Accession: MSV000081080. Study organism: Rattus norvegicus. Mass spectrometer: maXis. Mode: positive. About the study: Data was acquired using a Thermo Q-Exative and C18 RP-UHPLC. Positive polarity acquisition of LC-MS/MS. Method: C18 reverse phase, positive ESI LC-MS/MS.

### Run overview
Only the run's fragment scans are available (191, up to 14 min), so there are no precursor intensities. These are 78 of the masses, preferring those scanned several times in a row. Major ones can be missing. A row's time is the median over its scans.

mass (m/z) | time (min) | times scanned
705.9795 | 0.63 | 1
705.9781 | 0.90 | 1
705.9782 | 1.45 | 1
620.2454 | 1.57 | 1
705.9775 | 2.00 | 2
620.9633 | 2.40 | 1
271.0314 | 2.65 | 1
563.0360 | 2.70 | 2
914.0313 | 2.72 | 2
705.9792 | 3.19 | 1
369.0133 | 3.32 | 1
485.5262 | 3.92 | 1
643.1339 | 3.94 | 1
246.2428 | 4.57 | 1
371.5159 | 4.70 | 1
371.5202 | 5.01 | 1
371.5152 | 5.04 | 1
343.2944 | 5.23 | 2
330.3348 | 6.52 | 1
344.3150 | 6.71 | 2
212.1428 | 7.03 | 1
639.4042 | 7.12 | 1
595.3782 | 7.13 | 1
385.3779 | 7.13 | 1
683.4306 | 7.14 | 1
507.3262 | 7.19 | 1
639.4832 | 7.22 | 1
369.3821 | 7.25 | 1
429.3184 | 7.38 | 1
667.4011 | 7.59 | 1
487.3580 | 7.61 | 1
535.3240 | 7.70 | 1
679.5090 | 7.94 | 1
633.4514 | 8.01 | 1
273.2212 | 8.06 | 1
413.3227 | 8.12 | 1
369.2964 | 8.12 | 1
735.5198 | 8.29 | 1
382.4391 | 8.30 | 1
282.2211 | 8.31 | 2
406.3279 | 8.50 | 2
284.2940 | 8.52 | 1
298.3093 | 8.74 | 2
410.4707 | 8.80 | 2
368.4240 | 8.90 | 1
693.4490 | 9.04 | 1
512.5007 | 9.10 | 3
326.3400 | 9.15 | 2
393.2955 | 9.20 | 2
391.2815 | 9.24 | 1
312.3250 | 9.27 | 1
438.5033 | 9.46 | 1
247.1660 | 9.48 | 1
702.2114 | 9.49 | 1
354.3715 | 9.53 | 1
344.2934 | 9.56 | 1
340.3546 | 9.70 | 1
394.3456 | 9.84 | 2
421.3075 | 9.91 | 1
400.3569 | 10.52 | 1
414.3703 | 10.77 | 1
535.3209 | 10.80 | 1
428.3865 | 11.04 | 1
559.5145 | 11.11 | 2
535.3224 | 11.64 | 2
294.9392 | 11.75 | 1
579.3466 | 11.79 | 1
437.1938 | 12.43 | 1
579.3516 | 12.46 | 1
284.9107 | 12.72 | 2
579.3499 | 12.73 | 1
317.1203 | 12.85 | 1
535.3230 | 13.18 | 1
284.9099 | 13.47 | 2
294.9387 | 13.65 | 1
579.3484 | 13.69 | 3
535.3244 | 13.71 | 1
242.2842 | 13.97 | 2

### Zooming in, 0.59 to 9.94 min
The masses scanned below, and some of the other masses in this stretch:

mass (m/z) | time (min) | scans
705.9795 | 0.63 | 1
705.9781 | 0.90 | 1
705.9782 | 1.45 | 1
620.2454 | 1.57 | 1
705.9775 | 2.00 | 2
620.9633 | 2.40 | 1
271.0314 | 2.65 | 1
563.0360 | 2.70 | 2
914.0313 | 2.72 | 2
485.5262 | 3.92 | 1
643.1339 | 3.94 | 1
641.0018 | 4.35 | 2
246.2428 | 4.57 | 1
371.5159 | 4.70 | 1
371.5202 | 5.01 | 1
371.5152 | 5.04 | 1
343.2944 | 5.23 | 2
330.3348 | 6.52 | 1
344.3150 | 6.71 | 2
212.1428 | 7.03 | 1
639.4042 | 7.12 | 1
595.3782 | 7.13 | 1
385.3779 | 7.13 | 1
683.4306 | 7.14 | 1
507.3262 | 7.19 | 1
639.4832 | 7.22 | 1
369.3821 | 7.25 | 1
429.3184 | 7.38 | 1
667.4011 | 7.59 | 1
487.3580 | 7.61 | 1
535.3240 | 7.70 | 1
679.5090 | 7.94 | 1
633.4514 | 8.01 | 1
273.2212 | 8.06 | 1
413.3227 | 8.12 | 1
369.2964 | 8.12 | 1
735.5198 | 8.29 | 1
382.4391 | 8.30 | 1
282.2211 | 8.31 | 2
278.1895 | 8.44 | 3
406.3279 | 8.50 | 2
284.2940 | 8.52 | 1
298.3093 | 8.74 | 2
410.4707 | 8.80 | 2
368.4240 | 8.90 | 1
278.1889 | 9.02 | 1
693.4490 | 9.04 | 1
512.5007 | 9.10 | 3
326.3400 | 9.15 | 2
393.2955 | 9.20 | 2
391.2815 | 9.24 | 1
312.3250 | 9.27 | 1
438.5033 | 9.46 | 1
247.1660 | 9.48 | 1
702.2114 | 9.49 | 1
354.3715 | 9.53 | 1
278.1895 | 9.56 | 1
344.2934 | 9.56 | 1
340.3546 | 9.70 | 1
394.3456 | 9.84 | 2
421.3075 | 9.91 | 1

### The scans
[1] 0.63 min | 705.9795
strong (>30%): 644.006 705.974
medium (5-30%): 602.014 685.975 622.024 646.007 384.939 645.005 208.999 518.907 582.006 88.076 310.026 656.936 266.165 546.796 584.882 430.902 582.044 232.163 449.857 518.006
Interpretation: Formula only (level 4): C19H22FNO20S2, [M+K]+.
Peak formulas, by exact mass: m/z 705.974 C19H22FKNO20S2+ (precursor) | m/z 685.975 C19H21KNO20S2+ (HF lost) | m/z 646.007 C18H22FKNO19S+ (COS lost) | m/z 622.024 C19H21KNO20+ (HFS2 lost) | m/z 584.882 C14H7FKO20S+ | m/z 449.857 C4HFNO19S2+ | m/z 88.076 C4H10NO+

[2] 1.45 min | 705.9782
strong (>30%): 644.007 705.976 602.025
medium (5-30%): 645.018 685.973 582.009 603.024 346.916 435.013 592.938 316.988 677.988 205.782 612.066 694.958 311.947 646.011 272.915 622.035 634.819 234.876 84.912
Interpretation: Ion C19H22FKNO20S2+; neutral C19H22FNO20S2, RDBE 9; structure open.
Peak formulas, by exact mass: m/z 705.976 C19H22FKNO20S2+ (precursor) | m/z 685.973 C19H21KNO20S2+ (HF lost) | m/z 677.988 C18H22FKNO19S2+ (CO lost) | m/z 622.035 C18H21FNO20S+ (CHKS lost) | m/z 603.024 C17H21FKO20+ | m/z 234.876 C3KO6S2+

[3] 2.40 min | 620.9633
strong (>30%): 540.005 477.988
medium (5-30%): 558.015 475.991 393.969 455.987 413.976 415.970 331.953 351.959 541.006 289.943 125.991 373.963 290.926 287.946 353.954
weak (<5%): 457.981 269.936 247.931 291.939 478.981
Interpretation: Reads as inorganic or metal-containing ion. Estimated probability 0.80.

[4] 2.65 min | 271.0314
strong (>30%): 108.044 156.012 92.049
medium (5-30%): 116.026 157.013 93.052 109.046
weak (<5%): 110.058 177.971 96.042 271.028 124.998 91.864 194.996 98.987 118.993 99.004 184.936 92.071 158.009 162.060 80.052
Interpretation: Level 3: C9H10N4O2S2 | [M+H]+ | sulfamethizole or isomer | Cc1nnc(NS(=O)(=O)c2ccc(N)cc2)s1. Class: Benzenoids > Benzene and substituted derivatives.
Peak formulas, by exact mass: m/z 156.012 C6H6NO2S+ | m/z 108.044 C6H6NO+ | m/z 92.049 C6H6N+

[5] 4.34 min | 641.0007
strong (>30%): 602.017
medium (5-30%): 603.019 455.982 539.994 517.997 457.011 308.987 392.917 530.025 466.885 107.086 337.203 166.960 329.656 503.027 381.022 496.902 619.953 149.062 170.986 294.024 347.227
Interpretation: By mass alone: 107.086 C8H11+.

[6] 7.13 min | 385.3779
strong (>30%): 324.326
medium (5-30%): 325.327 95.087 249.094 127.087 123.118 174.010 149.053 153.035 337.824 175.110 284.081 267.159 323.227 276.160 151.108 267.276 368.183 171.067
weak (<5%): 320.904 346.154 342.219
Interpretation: By mass alone: 123.118 C9H15+. Candidate ion formulas, none certain: C23H49N2O2+, score 0.16.

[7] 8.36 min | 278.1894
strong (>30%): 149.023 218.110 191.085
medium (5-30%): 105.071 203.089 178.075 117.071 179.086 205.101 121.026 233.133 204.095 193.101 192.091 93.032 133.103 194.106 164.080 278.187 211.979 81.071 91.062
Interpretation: The ion is C20H24N+.

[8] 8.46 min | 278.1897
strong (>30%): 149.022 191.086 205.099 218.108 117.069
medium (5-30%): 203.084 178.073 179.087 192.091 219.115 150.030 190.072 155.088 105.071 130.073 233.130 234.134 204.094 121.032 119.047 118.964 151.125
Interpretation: The ion is C20H24N+. A better scan would help confirm this. Some main peaks are unassigned, so the spectrum may be mixed.

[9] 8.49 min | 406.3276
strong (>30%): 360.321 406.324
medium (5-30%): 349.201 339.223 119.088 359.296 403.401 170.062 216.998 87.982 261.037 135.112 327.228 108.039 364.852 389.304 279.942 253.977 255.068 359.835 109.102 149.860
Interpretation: Ion formula probably C23H45NNaO3+. Another ion of the same compound would help confirm this. Estimated probability 0.70.
Peak formulas, by exact mass: m/z 389.304 C23H42NaO3+ (NH3 lost) | m/z 360.321 C22H43NNaO+ (CH2O2 lost) | m/z 109.102 C8H13+

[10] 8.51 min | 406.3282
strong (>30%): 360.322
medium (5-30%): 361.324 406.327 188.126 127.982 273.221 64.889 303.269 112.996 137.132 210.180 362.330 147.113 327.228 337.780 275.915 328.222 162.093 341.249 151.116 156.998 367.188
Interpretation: The ion is C25H44NO3+. A better scan would help confirm this.

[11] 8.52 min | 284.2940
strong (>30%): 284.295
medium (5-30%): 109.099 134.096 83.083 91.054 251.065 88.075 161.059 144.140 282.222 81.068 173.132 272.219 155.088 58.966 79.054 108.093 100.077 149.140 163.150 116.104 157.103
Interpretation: Ion formula probably C18H38NO+. A better scan would help confirm this.

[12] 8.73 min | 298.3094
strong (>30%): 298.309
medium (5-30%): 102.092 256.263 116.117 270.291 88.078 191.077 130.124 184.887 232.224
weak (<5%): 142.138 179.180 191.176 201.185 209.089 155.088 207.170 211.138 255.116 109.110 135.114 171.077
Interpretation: Ion formula probably C19H40NO+.

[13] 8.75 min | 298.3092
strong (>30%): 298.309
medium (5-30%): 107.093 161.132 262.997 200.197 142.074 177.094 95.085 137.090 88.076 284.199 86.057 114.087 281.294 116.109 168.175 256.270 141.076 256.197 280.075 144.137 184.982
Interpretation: Ion formula probably C19H40NO+. A better scan would help confirm this. Some main peaks are unassigned, so the spectrum may be mixed.

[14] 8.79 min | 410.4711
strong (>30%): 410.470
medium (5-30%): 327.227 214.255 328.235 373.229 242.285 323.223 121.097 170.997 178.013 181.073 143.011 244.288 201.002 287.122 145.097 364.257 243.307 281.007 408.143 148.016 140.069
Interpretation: Ion formula probably C28H60N+.

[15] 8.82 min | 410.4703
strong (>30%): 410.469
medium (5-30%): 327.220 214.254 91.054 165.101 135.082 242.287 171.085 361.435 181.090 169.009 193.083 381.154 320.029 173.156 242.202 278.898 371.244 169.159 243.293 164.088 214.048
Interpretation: Ion formula probably C28H60N+. A better scan would help confirm this.

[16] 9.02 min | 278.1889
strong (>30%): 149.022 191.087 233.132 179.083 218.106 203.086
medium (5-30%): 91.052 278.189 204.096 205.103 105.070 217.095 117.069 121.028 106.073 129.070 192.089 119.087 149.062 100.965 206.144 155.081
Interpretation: Ion formula probably C20H24N+. Some main peaks are unassigned, so the spectrum may be mixed.

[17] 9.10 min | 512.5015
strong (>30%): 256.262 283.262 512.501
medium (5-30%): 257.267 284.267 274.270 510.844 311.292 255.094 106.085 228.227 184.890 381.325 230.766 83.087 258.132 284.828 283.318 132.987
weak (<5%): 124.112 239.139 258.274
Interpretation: Ion formula probably C32H66NO3+. A better scan would help confirm this. Estimated probability 0.89.
Peak formulas, by exact mass: m/z 512.501 C32H66NO3+ (precursor) | m/z 283.262 C18H35O2+ | m/z 256.262 C16H34NO+ | m/z 124.112 C8H14N+ | m/z 83.087 C6H11+

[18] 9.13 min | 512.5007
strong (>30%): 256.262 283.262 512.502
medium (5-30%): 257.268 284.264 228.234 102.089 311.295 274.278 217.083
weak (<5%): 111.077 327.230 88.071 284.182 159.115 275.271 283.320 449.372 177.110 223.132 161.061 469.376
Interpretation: The ion is C32H66NO3+. A better scan would help confirm this. Estimated probability 0.92.
Peak formulas, by exact mass: m/z 512.502 C32H66NO3+ (precursor) | m/z 311.295 C20H39O2+ | m/z 283.262 C18H35O2+ | m/z 256.262 C16H34NO+ | m/z 228.234 C14H30NO+

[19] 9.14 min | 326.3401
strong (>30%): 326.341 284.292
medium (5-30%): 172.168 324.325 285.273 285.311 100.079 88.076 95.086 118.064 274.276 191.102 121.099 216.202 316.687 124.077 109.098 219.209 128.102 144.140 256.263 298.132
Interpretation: Mass differences fit C3H6 to 284.292. By mass alone: 124.077 C7H10NO+, 95.086 C7H11+, 88.076 C4H10NO+.

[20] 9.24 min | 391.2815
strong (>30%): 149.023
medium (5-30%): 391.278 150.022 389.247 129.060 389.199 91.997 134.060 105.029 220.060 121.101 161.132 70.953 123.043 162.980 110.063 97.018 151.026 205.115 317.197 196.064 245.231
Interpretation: Ion C24H39O4+, likely [M+H]+ of C24H38O4; structure open. A better scan would help confirm this. Estimated probability 0.78.
Possible structures for C24H38O4 [M+H]+ (probability): 0.04 2-hexadecoxycarbonylbenzoic acid, CCCCCCCCCCCCCCCCOC(=O)c1ccccc1C(=O)O | 0.04 Dioctyl Phthalate, CCCCCCCCOC(=O)c1ccccc1C(=O)OCCCCCCCC | 0.03 2-O-octan-3-yl 1-O-octyl benzene-1,2-dicarboxylate, CCCCCCCCOC(=O)c1ccccc1C(=O)OC(CC)CCCCC | 0.89 something else
Peak formulas, by exact mass: m/z 161.132 C12H17+ | m/z 149.023 C8H5O3+ | m/z 121.101 C9H13+

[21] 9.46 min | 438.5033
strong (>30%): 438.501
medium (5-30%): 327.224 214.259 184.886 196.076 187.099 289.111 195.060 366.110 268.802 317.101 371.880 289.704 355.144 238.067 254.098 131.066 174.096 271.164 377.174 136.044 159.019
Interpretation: Ion formula probably C30H64N+. A better scan would help confirm this. Some main peaks are unassigned, so the spectrum may be mixed.

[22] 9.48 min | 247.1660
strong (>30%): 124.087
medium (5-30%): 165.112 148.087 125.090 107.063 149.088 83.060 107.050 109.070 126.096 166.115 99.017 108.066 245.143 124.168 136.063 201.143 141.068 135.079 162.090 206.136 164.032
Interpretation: The ion is C12H19N6+. A better scan would help confirm this. Estimated probability 0.95.
Peak formulas, by exact mass: m/z 165.112 C8H13N4+ (C4H6N2 lost) | m/z 148.087 C8H10N3+ (C4H9N3 lost) | m/z 136.063 C5H6N5+ | m/z 124.087 C6H10N3+ | m/z 83.060 C4H7N2+

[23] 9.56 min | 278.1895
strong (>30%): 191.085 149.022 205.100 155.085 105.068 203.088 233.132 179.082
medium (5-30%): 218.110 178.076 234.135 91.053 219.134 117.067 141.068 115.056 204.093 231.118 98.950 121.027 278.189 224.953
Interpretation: The ion is C20H24N+. A better scan would help confirm this. Some main peaks are unassigned, so the spectrum may be mixed.

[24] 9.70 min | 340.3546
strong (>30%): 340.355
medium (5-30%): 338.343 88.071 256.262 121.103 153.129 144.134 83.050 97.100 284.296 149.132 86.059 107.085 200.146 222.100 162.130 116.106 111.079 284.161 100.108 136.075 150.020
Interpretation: By mass alone: 107.085 C8H11+, 97.100 C7H13+, 86.059 C4H8NO+, 83.050 C5H7O+.

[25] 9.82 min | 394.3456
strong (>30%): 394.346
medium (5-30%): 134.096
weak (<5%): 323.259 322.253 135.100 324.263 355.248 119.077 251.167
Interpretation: [M+H]+ of C28H43N, probably DODPA, CC(C)(C)CC(C)(C)c1ccc(Nc2ccc(C(C)(C)CC(C)(C)C)cc2)cc1. Estimated probability 0.71. Class: Benzene and substituted derivatives.
Possible structures for C28H43N [M+H]+ (probability): 0.71 DODPA, CC(C)(C)CC(C)(C)c1ccc(Nc2ccc(C(C)(C)CC(C)(C)C)cc2)cc1 | 0.12 CCCCCC(C)(C)c1ccc(Nc2ccc(C(C)(C)CCCCC)cc2)cc1 | 0.04 CCC(C)(C)C(C)(C)c1ccc(Nc2ccc(C(C)(C)C(C)(C)CC)cc2)cc1 | 0.13 something else
Peak formulas, by exact mass: m/z 394.346 C28H44N+ (precursor) | m/z 322.253 C23H32N+ (*C(C)(C)c1ccc(Nc2ccc(C(C)(C)CC(C)(C)C)cc2)cc1) | m/z 134.096 C9H12N+

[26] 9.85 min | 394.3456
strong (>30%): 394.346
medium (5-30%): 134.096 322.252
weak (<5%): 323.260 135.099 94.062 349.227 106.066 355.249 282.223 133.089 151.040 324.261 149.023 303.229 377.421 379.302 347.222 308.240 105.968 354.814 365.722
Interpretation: Tentatively DODPA, CC(C)(C)CC(C)(C)c1ccc(Nc2ccc(C(C)(C)CC(C)(C)C)cc2)cc1 (C28H43N, [M+H]+). Estimated probability 0.67. Class: Benzene and substituted derivatives.
Possible structures for C28H43N [M+H]+ (probability): 0.67 DODPA, CC(C)(C)CC(C)(C)c1ccc(Nc2ccc(C(C)(C)CC(C)(C)C)cc2)cc1 | 0.12 CCCCCC(C)(C)c1ccc(Nc2ccc(C(C)(C)CCCCC)cc2)cc1 | 0.04 CCC(C)(C)C(C)(C)c1ccc(Nc2ccc(C(C)(C)C(C)(C)CC)cc2)cc1 | 0.17 something else
Peak formulas, by exact mass: m/z 394.346 C28H44N+ (precursor) | m/z 322.252 C23H32N+ (C5H12 lost) | m/z 282.223 C20H28N+ | m/z 134.096 C9H12N+ | m/z 106.066 C7H8N+

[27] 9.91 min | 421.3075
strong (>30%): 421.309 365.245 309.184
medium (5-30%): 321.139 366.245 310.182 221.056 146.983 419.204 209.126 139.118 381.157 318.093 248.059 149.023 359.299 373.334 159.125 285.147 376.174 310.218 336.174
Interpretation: Ion formula probably C29H41O2+. This spectrum alone may not be enough to confirm it.

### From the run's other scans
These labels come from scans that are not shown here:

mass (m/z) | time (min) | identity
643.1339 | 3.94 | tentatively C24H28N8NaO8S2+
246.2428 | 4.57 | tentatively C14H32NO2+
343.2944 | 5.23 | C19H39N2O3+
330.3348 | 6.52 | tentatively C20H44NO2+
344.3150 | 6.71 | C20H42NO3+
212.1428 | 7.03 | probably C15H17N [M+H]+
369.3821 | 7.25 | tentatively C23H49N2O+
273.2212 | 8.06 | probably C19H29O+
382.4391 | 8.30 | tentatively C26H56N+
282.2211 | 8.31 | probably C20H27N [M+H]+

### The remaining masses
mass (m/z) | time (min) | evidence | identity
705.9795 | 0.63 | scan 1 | probably C19H22FNO20S2 [M+K]+
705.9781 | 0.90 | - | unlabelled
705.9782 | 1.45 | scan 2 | C19H22FKNO20S2+
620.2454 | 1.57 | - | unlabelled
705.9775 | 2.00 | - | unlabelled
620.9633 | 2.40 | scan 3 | probably an inorganic or metal-containing ion
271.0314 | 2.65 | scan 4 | tentatively sulfamethizole or an isomer, C9H10N4O2S2 [M+H]+, often an added standard
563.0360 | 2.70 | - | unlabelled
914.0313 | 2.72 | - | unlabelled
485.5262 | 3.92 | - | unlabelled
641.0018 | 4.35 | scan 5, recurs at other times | unlabelled (perhaps background, or a peak's tail)
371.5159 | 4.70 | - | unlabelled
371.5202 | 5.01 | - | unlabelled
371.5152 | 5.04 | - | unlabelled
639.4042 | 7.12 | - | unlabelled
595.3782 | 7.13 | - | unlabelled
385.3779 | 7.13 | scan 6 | unlabelled
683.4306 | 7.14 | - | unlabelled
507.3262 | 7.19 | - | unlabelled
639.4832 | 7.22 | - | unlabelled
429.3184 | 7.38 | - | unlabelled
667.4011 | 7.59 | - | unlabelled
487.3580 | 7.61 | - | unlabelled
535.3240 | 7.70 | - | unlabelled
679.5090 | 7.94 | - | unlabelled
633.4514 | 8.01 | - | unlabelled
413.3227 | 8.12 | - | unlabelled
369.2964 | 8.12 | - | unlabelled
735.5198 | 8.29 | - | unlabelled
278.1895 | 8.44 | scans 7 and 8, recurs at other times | probably C20H24N+ (perhaps background, or a peak's tail)
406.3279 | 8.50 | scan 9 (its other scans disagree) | tentatively C23H45NNaO3+
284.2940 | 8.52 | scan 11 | tentatively C18H38NO+
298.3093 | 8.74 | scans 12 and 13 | tentatively C19H40NO+
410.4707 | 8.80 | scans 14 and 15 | tentatively C28H60N+
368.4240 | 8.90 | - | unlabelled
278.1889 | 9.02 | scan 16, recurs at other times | tentatively C20H24N+ (the spectrum may be mixed) (perhaps background, or a peak's tail)
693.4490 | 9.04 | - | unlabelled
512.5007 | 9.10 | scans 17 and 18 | tentatively C32H66NO3+
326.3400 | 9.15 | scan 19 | unlabelled
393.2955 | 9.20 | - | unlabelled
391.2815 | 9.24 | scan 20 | probably C24H38O4 [M+H]+
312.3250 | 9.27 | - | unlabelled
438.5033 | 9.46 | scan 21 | tentatively C30H64N+ (the spectrum may be mixed)
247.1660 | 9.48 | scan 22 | probably C12H19N6+
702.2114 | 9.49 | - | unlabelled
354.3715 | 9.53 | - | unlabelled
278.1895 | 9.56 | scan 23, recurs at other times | probably C20H24N+ (the spectrum may be mixed) (perhaps background, or a peak's tail)
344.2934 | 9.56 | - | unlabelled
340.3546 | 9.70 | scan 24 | unlabelled
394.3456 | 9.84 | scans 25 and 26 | likely DODPA, C28H43N [M+H]+, usually a lab contaminant
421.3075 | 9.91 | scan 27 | tentatively C29H41O2+